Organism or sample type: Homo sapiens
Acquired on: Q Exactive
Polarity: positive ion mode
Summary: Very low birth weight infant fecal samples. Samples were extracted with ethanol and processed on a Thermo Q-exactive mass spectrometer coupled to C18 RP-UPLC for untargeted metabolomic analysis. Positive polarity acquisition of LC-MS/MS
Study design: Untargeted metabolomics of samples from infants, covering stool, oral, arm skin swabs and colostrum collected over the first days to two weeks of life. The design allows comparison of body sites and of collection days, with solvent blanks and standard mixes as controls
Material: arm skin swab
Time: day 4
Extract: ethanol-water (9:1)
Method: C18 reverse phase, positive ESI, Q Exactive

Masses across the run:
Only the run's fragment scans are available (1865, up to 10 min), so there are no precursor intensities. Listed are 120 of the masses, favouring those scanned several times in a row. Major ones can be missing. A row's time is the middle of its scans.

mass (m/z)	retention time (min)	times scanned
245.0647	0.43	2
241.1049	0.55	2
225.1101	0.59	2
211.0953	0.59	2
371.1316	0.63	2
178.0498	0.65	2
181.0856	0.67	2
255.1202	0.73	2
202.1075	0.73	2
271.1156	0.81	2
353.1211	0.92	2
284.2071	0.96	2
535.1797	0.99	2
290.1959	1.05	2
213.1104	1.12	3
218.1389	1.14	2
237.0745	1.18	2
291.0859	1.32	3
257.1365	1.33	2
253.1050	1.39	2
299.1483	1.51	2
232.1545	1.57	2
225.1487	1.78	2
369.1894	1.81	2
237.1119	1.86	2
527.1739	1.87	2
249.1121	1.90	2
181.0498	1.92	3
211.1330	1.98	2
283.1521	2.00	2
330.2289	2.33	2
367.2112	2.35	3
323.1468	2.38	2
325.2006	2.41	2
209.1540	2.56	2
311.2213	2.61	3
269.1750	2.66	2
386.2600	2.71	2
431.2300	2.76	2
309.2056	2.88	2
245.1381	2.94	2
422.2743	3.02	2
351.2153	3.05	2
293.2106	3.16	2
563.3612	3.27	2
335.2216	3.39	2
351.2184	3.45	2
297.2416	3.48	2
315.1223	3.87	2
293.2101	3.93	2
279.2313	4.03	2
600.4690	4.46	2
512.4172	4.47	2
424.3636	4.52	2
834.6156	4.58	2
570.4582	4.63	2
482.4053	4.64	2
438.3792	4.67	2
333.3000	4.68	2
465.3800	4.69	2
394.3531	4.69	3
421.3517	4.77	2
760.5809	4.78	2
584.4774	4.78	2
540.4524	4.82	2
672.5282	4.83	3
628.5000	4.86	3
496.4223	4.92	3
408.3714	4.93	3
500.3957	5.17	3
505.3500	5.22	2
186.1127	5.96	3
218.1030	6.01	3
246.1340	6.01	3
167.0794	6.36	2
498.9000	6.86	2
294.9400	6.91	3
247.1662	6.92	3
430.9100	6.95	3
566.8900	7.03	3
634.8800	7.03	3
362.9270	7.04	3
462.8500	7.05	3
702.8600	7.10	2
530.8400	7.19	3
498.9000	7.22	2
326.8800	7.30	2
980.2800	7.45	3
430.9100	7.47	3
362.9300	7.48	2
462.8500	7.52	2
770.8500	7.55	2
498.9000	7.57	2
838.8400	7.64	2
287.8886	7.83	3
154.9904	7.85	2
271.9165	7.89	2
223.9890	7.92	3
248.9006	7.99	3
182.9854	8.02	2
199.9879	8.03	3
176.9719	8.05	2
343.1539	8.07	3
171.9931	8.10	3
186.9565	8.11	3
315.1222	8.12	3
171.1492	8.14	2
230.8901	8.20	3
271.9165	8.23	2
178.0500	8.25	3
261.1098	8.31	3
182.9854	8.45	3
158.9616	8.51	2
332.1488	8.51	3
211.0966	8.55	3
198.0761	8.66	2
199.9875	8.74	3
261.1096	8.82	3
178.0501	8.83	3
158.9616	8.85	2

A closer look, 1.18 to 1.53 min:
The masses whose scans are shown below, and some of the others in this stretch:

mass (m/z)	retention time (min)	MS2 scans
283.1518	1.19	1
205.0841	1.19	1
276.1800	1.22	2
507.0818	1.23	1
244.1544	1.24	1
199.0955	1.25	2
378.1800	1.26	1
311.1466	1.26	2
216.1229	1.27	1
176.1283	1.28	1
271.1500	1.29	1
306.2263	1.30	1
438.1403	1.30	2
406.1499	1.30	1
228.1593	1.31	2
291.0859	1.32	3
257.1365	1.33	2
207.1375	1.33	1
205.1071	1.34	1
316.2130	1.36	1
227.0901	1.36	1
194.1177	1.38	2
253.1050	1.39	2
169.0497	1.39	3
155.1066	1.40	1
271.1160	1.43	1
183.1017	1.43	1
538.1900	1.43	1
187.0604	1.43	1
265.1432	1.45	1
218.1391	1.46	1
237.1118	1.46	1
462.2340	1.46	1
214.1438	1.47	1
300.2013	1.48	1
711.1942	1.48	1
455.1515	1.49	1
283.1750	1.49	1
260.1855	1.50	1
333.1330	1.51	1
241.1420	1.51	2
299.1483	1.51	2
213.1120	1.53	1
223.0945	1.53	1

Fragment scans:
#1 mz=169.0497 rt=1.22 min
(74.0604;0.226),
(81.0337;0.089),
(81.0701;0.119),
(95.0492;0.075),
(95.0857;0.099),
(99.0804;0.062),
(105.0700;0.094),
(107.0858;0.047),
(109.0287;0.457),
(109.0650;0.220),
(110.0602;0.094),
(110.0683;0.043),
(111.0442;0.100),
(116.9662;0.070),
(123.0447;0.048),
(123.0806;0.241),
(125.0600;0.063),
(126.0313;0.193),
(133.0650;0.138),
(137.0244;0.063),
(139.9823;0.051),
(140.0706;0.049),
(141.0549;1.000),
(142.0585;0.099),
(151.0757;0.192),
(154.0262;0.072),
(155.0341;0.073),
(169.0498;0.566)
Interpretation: Ion C8H9O4+, likely [M+H]+ of C8H8O4; structure open.
Candidates for C8H8O4 [M+H]+, with the chance of each:
  2,6-Dimethoxyquinone, COC1=CC(=O)C=C(OC)C1=O: 18%
  2,5-Dimethoxy-1,4-benzoquinone, COC1=CC(=O)C(OC)=CC1=O: 14%
  4,5-dimethoxycyclohexa-3,5-diene-1,2-dione, COC1=CC(=O)C(=O)C=C1OC: 5%
  3,5-dimethoxycyclohexa-3,5-diene-1,2-dione, COC1=CC(=O)C(=O)C(OC)=C1: 4%
  not listed: 59%
Assigned peaks:
  81.0337 C5H5O+ loss of C3H4O3
  81.0701 C6H9+ loss of C2O4
  95.0492 C6H7O+ loss of C2H2O3
  109.0287 C6H5O2+ loss of C2H4O2
  111.0442 C6H7O2+ loss of C2H2O2
  123.0447 C7H7O2+ loss of CH2O2
  125.0600 C7H9O2+ loss of CO2
  126.0313 C6H6O3+•
  137.0244 C7H5O3+ loss of CH4O
  141.0549 C7H9O3+ loss of CO
  155.0341 C7H7O4+ loss of CH2
  169.0498 precursor

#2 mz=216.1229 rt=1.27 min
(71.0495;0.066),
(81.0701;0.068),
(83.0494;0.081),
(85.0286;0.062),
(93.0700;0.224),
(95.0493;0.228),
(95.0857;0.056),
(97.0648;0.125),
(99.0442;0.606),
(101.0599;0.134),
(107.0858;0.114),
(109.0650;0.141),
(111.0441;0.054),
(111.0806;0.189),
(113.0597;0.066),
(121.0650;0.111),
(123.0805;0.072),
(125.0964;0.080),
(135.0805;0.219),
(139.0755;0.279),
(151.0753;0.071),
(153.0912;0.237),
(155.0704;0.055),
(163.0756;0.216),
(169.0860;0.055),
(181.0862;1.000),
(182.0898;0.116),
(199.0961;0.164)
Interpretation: Ion C10H18NO4+, likely [M+NH4]+ of C10H14O4; structure open.
Candidates for C10H14O4 [M+NH4]+, with the chance of each:
  1-(2-methyl-5-oxooxolan-2-yl)pentane-1,4-dione, CC(=O)CCC(=O)C1(C)CCC(=O)O1: 23%
  CC1C2OC3(C)CC(=O)C1CC3(O)O2: 3%
  not listed: 74%
Assigned peaks:
  71.0495 C4H7O+
  81.0701 C6H9+
  83.0494 C5H7O+
  85.0286 C4H5O2+
  93.0700 C7H9+
  95.0493 C6H7O+
  95.0857 C7H11+
  97.0648 C6H9O+
  99.0442 C5H7O2+
  101.0599 C5H9O2+
  107.0858 C8H11+
  109.0650 C7H9O+
  111.0441 C6H7O2+
  111.0806 C7H11O+
  113.0597 C6H9O2+
  121.0650 C8H9O+
  125.0964 C8H13O+ loss of C2H5NO3
  135.0805 C9H11O+
  139.0755 C8H11O2+ loss of C2H7NO2
  151.0753 C9H11O2+
  153.0912 C9H13O2+ loss of CH5NO2
  155.0704 C8H11O3+ loss of C2H7NO
  163.0756 C10H11O2+ loss of 2 H2O + NH3
  169.0860 C9H13O3+ loss of CH5NO
  181.0862 C10H13O3+ loss of H2O + NH3
  199.0961 C10H15O4+ loss of NH3

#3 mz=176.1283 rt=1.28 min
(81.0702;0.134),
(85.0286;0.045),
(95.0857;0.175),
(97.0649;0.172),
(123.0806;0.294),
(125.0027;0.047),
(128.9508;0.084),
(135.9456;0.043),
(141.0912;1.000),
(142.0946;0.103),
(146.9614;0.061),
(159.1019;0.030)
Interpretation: Ion C8H18NO3+, likely [M+NH4]+ of C8H14O3; structure open.
Candidates for C8H14O3 [M+NH4]+, with the chance of each:
  5-ethyl-5-[(1R)-1-hydroxyethyl]oxolan-2-one, CCC1(C(C)O)CCC(=O)O1: 5%
  4-ethyl-5-oxohexanoic acid, CCC(CCC(=O)O)C(C)=O: 5%
  6-(1-hydroxyethyl)-5-methyloxan-2-one, CC(O)C1OC(=O)CCC1C: 4%
  not listed: 86%
Assigned peaks:
  81.0702 C6H9+
  85.0286 C4H5O2+
  95.0857 C7H11+
  97.0649 C6H9O+
  141.0912 C8H13O2+ loss of H2O + NH3

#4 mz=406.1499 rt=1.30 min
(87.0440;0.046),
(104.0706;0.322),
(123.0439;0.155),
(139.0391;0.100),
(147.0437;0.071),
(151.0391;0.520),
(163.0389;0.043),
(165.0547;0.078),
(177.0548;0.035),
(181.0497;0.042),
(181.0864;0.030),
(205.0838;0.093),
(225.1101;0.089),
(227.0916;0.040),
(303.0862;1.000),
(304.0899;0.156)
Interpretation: Ion C20H24NO8+, likely [M+H]+ of C20H23NO8; structure open. Likely class: Flavonoids.
Candidates for C20H23NO8 [M+H]+, with the chance of each:
  O=C(O)CCCNCc1c(O)cc(O)c2c1OC(c1ccc(O)c(O)c1)C(O)C2 (in silico): 20%
  not listed: 80%
Assigned peaks:
  87.0440 C4H7O2+
  104.0706 C4H10NO2+
  123.0439 C7H7O2+
  139.0391 C7H7O3+
  147.0437 C9H7O2+
  151.0391 C8H7O3+
  163.0389 C9H7O3+
  165.0547 C9H9O3+
  181.0497 C9H9O4+
  227.0916 C11H15O5+
  303.0862 C16H15O6+

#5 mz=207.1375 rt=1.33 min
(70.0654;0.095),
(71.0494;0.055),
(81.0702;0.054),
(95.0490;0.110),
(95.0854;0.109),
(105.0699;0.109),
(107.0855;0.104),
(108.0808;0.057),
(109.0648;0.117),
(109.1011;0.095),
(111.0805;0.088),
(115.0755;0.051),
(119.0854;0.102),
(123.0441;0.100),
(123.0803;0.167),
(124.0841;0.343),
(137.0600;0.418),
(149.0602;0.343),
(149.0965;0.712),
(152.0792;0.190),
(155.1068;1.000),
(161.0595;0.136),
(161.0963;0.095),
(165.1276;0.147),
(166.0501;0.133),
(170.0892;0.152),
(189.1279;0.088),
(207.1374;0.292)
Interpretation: Ion C13H19O2+, likely [M+H]+ of C13H18O2; structure open.
Assigned peaks:
  71.0494 C4H7O+
  81.0702 C6H9+
  95.0490 C6H7O+
  95.0854 C7H11+
  105.0699 C8H9+
  107.0855 C8H11+
  109.0648 C7H9O+ loss of C6H10O
  109.1011 C8H13+ loss of C5H6O2
  111.0805 C7H11O+ loss of C6H8O
  115.0755 C6H11O2+ loss of C7H8
  119.0854 C9H11+ loss of C4H8O2
  123.0441 C7H7O2+ loss of C6H12
  137.0600 C8H9O2+ loss of C5H10
  149.0602 C9H9O2+ loss of C4H10
  149.0965 C10H13O+ loss of C3H6O
  155.1068 C9H15O2+ loss of C4H4
  161.0963 C11H13O+ loss of C2H6O
  165.1276 C11H17O+ loss of C2H2O
  189.1279 C13H17O+ loss of H2O
  207.1374 precursor

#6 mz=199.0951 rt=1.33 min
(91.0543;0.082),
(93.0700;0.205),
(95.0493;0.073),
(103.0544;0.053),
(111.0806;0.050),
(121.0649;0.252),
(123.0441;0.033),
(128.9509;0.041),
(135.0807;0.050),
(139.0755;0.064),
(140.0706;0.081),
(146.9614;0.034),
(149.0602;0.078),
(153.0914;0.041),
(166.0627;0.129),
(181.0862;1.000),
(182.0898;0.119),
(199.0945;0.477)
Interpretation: Appears at about the same time as scan 2, and together they fit one molecule, C10H14O4, as [M+NH4]+ there and [M+H]+ here. The ion is then C10H15O4+.
Assigned peaks:
  91.0543 C7H7+
  93.0700 C7H9+
  95.0493 C6H7O+
  103.0544 C8H7+
  111.0806 C7H11O+ loss of C3H4O3
  121.0649 C8H9O+ loss of C2H6O3
  135.0807 C9H11O+ loss of CH2O2 + H2O
  139.0755 C8H11O2+ loss of C2H4O2
  149.0602 C9H9O2+
  153.0914 C9H13O2+ loss of CH2O2
  166.0627 C9H10O3+•
  181.0862 C10H13O3+ loss of H2O
  199.0945 precursor

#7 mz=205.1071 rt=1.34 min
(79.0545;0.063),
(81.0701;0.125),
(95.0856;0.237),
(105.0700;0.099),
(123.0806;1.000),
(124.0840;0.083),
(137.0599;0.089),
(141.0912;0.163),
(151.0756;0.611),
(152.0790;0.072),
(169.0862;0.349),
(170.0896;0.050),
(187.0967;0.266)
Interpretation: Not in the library, but it fragments like Hydroxysebacic acid (O=C(O)CCCCCCC(O)CC(=O)O) offset by -14.0157 = -CH2. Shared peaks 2, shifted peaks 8. Formula C9H16O5, [M+H]+. The formula is firmer than the structure.
Assigned peaks:
  79.0545 C6H7+
  81.0701 C6H9+
  95.0856 C7H11+
  105.0700 C8H9+
  141.0912 C8H13O2+ loss of CH2O2 + H2O
  151.0756 C9H11O2+ loss of 3 H2O
  169.0862 C9H13O3+ loss of 2 H2O
  187.0967 C9H15O4+ loss of H2O

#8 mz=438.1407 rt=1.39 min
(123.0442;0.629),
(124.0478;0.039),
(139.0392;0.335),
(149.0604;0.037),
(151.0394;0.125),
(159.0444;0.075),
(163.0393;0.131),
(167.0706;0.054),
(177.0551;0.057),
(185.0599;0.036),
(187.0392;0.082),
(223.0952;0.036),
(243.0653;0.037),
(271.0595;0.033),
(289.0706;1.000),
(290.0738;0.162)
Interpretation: Ion C20H24NO10+, likely [M+NH4]+ of C20H20O10; structure open.
Assigned peaks:
  123.0442 C7H7O2+
  139.0392 C7H7O3+
  151.0394 C8H7O3+
  159.0444 C10H7O2+
  163.0393 C9H7O3+
  167.0706 C9H11O3+
  177.0551 C10H9O3+
  187.0392 C11H7O3+
  289.0706 C15H13O6+

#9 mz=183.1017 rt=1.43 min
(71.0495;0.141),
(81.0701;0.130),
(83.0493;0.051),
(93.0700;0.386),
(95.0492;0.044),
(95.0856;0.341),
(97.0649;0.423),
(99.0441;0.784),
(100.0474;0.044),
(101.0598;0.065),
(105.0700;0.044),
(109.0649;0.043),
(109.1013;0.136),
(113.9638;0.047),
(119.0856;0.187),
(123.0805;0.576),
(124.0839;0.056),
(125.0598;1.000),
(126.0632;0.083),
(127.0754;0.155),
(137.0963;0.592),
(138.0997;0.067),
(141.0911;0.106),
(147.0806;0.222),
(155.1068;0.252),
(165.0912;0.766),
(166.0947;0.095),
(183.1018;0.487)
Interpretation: Ion formula C10H15O3+; adduct and structure open.
Assigned peaks:
  71.0495 C4H7O+
  81.0701 C6H9+
  83.0493 C5H7O+
  93.0700 C7H9+ loss of C3H6O3
  95.0492 C6H7O+ loss of C4H8O2
  95.0856 C7H11+ loss of C3H4O3
  97.0649 C6H9O+ loss of C4H6O2
  99.0441 C5H7O2+ loss of C5H8O
  101.0598 C5H9O2+ loss of C5H6O
  105.0700 C8H9+ loss of C2H6O3
  109.0649 C7H9O+ loss of C3H6O2
  109.1013 C8H13+ loss of C2H2O3
  119.0856 C9H11+ loss of CH2O2 + H2O
  125.0598 C7H9O2+ loss of C3H6O
  127.0754 C7H11O2+ loss of C3H4O
  137.0963 C9H13O+ loss of CH2O2
  141.0911 C8H13O2+ loss of C2H2O
  147.0806 C10H11O+ loss of 2 H2O
  155.1068 C9H15O2+ loss of CO
  165.0912 C10H13O2+ loss of H2O
  183.1018 precursor

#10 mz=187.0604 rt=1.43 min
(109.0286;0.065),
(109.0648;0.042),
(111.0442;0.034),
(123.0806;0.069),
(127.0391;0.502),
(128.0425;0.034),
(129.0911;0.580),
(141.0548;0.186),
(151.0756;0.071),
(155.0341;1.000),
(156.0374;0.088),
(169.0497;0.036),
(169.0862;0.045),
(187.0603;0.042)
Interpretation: Ion C8H11O5+, likely [M+H]+ of C8H10O5; structure open.
Candidates for C8H10O5 [M+H]+, with the chance of each:
  methyl 2-(3-methoxy-5-oxo-2H-furan-2-yl)acetate, COC(=O)CC1OC(=O)C=C1OC: 15%
  methyl 4-methoxy-2-methyl-5-oxo-2H-furan-3-carboxylate, COC(=O)C1=C(OC)C(=O)OC1C: 3%
  not listed: 82%
Assigned peaks:
  109.0286 C6H5O2+ loss of C2H6O3
  109.0648 C7H9O+ loss of CH2O4
  127.0391 C6H7O3+ loss of C2H4O2
  141.0548 C7H9O3+ loss of CH2O2
  155.0341 C7H7O4+ loss of CH4O
  187.0603 precursor

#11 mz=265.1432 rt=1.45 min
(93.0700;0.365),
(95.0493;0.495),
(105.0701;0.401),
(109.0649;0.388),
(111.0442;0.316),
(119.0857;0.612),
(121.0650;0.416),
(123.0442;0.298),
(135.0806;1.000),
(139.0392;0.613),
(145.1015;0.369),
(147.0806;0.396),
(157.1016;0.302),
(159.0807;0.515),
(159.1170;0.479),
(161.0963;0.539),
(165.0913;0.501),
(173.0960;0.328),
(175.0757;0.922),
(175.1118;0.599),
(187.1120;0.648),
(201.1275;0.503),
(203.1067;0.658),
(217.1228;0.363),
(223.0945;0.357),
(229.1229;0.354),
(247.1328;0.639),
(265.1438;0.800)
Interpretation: Ion formula C15H21O4+; adduct and structure open.
Assigned peaks:
  93.0700 C7H9+
  95.0493 C6H7O+
  105.0701 C8H9+
  109.0649 C7H9O+
  111.0442 C6H7O2+
  119.0857 C9H11+
  121.0650 C8H9O+
  123.0442 C7H7O2+
  135.0806 C9H11O+
  139.0392 C7H7O3+
  145.1015 C11H13+
  147.0806 C10H11O+
  157.1016 C12H13+
  159.0807 C11H11O+
  159.1170 C12H15+
  161.0963 C11H13O+
  165.0913 C10H13O2+
  173.0960 C12H13O+ loss of C3H8O3
  175.0757 C11H11O2+ loss of C4H10O2
  175.1118 C12H15O+ loss of C3H6O3
  187.1120 C13H15O+ loss of C2H6O3
  201.1275 C14H17O+ loss of CH2O2 + H2O
  203.1067 C13H15O2+ loss of C2H6O2
  217.1228 C14H17O2+ loss of CH4O2
  229.1229 C15H17O2+ loss of 2 H2O
  247.1328 C15H19O3+ loss of H2O
  265.1438 precursor

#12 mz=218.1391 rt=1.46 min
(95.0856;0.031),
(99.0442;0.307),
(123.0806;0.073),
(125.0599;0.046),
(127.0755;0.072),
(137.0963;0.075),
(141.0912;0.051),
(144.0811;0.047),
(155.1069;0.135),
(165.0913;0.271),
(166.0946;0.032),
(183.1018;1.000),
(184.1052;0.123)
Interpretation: Ion C10H20NO4+, likely [M+NH4]+ of C10H16O4; structure open.
Candidates for C10H16O4 [M+NH4]+, with the chance of each:
  6,9-dioxo-decanoic acid, CC(=O)CCC(=O)CCCCC(=O)O: 18%
  not listed: 82%
Assigned peaks:
  99.0442 C5H7O2+
  125.0599 C7H9O2+
  127.0755 C7H11O2+ loss of C3H9NO2
  137.0963 C9H13O+
  141.0912 C8H13O2+ loss of C2H7NO2
  155.1069 C9H15O2+ loss of CH5NO2
  165.0913 C10H13O2+ loss of 2 H2O + NH3
  183.1018 C10H15O3+ loss of H2O + NH3

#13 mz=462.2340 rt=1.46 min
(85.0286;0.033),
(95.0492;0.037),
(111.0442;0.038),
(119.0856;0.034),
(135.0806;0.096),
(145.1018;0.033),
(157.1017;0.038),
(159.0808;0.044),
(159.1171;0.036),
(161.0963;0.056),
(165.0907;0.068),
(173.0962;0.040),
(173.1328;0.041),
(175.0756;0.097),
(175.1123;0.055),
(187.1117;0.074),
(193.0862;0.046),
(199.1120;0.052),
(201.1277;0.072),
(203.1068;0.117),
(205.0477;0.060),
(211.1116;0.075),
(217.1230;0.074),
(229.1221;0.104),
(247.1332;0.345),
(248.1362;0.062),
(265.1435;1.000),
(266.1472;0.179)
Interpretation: Ion C21H36NO10+, likely [M+NH4]+ of C21H32O10; structure open. Likely class: Prenol lipids.
Candidates for C21H32O10 [M+NH4]+, with the chance of each:
  dihydrophaseic acid 4-O-glucoside, CC(C=CC1(O)C2(C)COC1(C)CC(OC1OC(CO)C(O)C(O)C1O)C2)=CC(=O)O: 28%
  CC1C2(OC3OC(CO)C(O)C(O)C3O)CC34CC(=O)OC3(CC(O)C4C)C1(C)CO2: 5%
  not listed: 67%
Assigned peaks:
  135.0806 C9H11O+
  159.0808 C11H11O+
  161.0963 C11H13O+
  165.0907 C10H13O2+
  173.0962 C12H13O+
  173.1328 C13H17+
  175.0756 C11H11O2+
  175.1123 C12H15O+
  187.1117 C13H15O+
  193.0862 C11H13O3+
  199.1120 C14H15O+
  201.1277 C14H17O+
  203.1068 C13H15O2+
  211.1116 C15H15O+
  217.1230 C14H17O2+
  229.1221 C15H17O2+
  247.1332 C15H19O3+
  265.1435 C15H21O4+

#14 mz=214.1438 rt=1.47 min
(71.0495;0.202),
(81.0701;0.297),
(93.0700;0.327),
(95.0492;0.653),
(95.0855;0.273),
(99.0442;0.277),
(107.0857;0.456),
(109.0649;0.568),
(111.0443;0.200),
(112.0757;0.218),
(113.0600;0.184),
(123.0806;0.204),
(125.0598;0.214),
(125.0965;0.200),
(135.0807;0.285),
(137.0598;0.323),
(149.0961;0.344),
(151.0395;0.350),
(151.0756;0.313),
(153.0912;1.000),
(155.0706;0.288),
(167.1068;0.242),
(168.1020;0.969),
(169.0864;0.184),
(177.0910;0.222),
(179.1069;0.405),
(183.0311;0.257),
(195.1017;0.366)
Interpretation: Ion formula C11H20NO3+; adduct and structure open.
Assigned peaks:
  71.0495 C4H7O+
  81.0701 C6H9+
  93.0700 C7H9+
  95.0492 C6H7O+
  95.0855 C7H11+
  99.0442 C5H7O2+
  107.0857 C8H11+
  109.0649 C7H9O+
  111.0443 C6H7O2+
  113.0600 C6H9O2+
  125.0598 C7H9O2+ loss of C4H11NO
  125.0965 C8H13O+ loss of C3H7NO2
  135.0807 C9H11O+
  137.0598 C8H9O2+
  149.0961 C10H13O+
  151.0756 C9H11O2+
  153.0912 C9H13O2+ loss of C2H7NO
  155.0706 C8H11O3+ loss of C3H9N
  167.1068 C10H15O2+ loss of CH5NO
  168.1020 C9H14NO2+ loss of C2H6O
  169.0864 C9H13O3+ loss of C2H7N
  179.1069 C11H15O2+ loss of H2O + NH3

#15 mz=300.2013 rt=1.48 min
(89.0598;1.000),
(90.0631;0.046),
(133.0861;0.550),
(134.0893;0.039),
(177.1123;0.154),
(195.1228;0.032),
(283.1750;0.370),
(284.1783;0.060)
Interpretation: Hexaethylene glycol, OCCOCCOCCOCCOCCOCCO; C12H26O7, [M+NH4]+. No standard was run.
Candidates for C12H26O7 [M+NH4]+, with the chance of each:
  Hexaethylene glycol, OCCOCCOCCOCCOCCOCCO: 94%
  not listed: 6%
Assigned peaks:
  89.0598 C4H9O2+ from *CCOCCO
  133.0861 C6H13O3+ from *CCOCCOCCO
  283.1750 C12H27O7+ loss of NH3

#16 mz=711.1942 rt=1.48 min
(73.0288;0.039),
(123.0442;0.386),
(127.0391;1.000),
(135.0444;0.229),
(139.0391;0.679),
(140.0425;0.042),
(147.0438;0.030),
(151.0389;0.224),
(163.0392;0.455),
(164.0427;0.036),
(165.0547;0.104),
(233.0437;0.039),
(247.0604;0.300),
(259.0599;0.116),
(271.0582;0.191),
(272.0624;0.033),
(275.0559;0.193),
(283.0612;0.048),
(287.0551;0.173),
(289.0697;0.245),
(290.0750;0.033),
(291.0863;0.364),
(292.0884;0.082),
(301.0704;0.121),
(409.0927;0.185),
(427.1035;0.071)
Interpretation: Ion C35H35O16+, likely [M+H]+ of C35H34O16; structure open. Likely class: Flavonoids.
Candidates for C35H34O16 [M+H]+, with the chance of each:
  Oc1cc(O)c2c(c1)OC(c1ccc(O)c(O)c1)C(OC1OCC(O)C(O)C1O)C2c1c(O)cc(O)c2c1OC(c1ccc(O)c(O)c1)C(O)C2 (in silico): 16%
  Oc1cc(O)c2c(c1)OC(c1ccc(O)c(O)c1)C(O)C2c1c(OC2OCC(O)C(O)C2O)cc(O)c2c1OC(c1ccc(O)c(O)c1)C(O)C2: 6%
  not listed: 78%
Assigned peaks:
  123.0442 C7H7O2+
  127.0391 C6H7O3+
  135.0444 C8H7O2+
  139.0391 C7H7O3+
  151.0389 C8H7O3+
  163.0392 C9H7O3+
  165.0547 C9H9O3+
  247.0604 C13H11O5+
  259.0599 C14H11O5+
  275.0559 C14H11O6+
  283.0612 C16H11O5+
  287.0551 C15H11O6+
  289.0697 C15H13O6+
  291.0863 C15H15O6+
  301.0704 C16H13O6+
  409.0927 C22H17O8+
  427.1035 C22H19O9+

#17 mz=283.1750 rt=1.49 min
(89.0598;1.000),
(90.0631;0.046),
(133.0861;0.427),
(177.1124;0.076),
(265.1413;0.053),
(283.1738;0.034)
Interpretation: Appears at about the same time as scan 15, and the two masses fit one molecule, C12H26O7, as [M+NH4]+ there and [M+H]+ here. [M+H]+ of Hexaethylene glycol (C12H26O7); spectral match. OCCOCCOCCOCCOCCOCCO.
Assigned peaks:
  89.0598 C4H9O2+ from *CCOCCO
  133.0861 C6H13O3+ from *CCOCCOCCO
  177.1124 C8H17O4+ from *CCOCCOCCOCCO
  283.1738 precursor

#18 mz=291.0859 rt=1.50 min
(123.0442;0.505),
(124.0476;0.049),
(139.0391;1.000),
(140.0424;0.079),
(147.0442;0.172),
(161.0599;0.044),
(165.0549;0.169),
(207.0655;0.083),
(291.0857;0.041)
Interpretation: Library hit: epicatechin; C15H14O6; [M+H]+; Oc1cc(O)c2c(c1)OC(c1ccc(O)c(O)c1)C(O)C2. Could also be 3`,4,4`,5,7-Pentahydroxyflavan (Oc1cc(O)c2c(c1)OC(c1ccc(O)c(O)c1)CC2O).
Assigned peaks:
  123.0442 C7H7O2+
  139.0391 C7H7O3+
  147.0442 C9H7O2+
  161.0599 C10H9O2+
  165.0549 C9H9O3+
  207.0655 C11H11O4+ loss of C4H4O2
  291.0857 precursor

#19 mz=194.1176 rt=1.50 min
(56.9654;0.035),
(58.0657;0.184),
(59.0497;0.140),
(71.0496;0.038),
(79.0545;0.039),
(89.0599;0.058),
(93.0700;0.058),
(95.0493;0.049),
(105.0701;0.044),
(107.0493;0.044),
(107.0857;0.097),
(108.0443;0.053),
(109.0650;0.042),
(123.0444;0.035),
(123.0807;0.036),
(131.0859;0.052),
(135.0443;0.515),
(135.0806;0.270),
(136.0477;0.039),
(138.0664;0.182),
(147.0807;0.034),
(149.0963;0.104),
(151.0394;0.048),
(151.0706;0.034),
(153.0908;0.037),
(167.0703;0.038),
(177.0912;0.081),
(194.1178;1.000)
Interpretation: Ion C11H16NO2+, likely [M+H]+ of C11H15NO2; structure open.
Candidates for C11H15NO2 [M+H]+, with the chance of each:
  1,3-Benzodioxolylbutanamine, CCC(N)Cc1ccc2c(c1)OCO2: 6%
  3,4-Methylenedioxy-N-methylamphetamine (MDMA), CNC(C)Cc1ccc2c(c1)OCO2: 4%
  not listed: 90%
Assigned peaks:
  58.0657 C3H8N+
  59.0497 C3H7O+
  71.0496 C4H7O+
  79.0545 C6H7+
  93.0700 C7H9+
  95.0493 C6H7O+ loss of C5H9NO
  105.0701 C8H9+ loss of C3H7NO2
  107.0493 C7H7O+ loss of C4H9NO
  107.0857 C8H11+ loss of C3H5NO2
  108.0443 C6H6NO+ loss of C5H10O
  109.0650 C7H9O+ loss of C4H7NO
  123.0444 C7H7O2+ loss of C4H9N
  131.0859 C10H11+ loss of CH5NO2
  135.0443 C8H7O2+ loss of C3H9N
  135.0806 C9H11O+ loss of C2H5NO
  147.0807 C10H11O+ loss of CH5NO
  149.0963 C10H13O+ loss of CH3NO
  153.0908 C9H13O2+ loss of C2H3N
  177.0912 C11H13O2+ loss of NH3
  194.1178 precursor

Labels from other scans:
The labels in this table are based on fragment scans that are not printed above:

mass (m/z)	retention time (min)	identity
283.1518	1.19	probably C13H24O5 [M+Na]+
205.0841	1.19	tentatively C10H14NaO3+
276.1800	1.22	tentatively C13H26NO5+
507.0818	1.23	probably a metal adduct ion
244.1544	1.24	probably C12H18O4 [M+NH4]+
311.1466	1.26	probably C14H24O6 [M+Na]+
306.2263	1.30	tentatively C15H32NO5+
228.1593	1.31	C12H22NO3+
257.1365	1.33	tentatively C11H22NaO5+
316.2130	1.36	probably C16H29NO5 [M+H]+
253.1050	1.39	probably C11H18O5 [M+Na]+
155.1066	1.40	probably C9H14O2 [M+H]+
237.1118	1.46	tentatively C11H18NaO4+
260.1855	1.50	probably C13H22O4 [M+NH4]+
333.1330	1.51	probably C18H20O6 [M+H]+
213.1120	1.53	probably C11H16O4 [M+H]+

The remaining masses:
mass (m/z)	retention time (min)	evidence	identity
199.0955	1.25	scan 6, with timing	probably [M+H]+ of the molecule that gives 216.1229 (C10H14O4)
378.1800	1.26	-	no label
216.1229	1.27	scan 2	probably C10H14O4 [M+NH4]+
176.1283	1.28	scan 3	probably C8H14O3 [M+NH4]+
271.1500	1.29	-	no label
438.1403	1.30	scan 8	probably C20H20O10 [M+NH4]+
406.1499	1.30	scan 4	probably C20H23NO8 [M+H]+
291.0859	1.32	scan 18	putatively epicatechin or an isomer, C15H14O6 [M+H]+
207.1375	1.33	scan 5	probably C13H18O2 [M+H]+
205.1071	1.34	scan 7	probably C9H16O5 [M+H]+
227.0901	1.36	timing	probably [M+Na]+ of the molecule that gives 205.1071 (C9H16O5)
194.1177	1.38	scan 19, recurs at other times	probably C11H15NO2 [M+H]+ (perhaps background, or a peak's tail)
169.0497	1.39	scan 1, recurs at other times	probably C8H8O4 [M+H]+ (perhaps background, or a peak's tail)
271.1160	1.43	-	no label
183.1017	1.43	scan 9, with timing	probably [M+H-H2O]+ of the molecule that gives 218.1391 (C10H16O4)
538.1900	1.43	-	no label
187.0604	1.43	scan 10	probably C8H10O5 [M+H]+
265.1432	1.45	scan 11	C15H21O4+
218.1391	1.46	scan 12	probably C10H16O4 [M+NH4]+
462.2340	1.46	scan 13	probably C21H32O10 [M+NH4]+
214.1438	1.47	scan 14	C11H20NO3+
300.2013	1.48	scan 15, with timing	probably [M+NH4]+ of the molecule that gives 283.1750 (putatively Hexaethylene glycol), usually a lab contaminant
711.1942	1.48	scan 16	probably C35H34O16 [M+H]+
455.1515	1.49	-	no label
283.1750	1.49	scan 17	putatively Hexaethylene glycol, C12H26O7 [M+H]+, usually a lab contaminant
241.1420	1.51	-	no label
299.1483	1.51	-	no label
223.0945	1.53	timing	probably [M+Na]+ of the molecule that gives 218.1391 (C10H16O4)

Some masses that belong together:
- At 1.27 min, 2 masses probably come from one molecule, C10H14O4: 216.1229 [M+NH4]+ and 199.0955 [M+H]+.
- At 1.34 min, 2 masses probably come from one molecule, C9H16O5: 205.1071 [M+H]+ and 227.0901 [M+Na]+.
- At 1.46 min, 3 masses probably come from one molecule, C10H16O4: 218.1391 [M+NH4]+, 223.0945 [M+Na]+ and 183.1017 [M+H-H2O]+.
- At 1.49 min, 2 masses probably come from one molecule, putatively Hexaethylene glycol (C12H26O7), usually a lab contaminant: 283.1750 [M+H]+ and 300.2013 [M+NH4]+.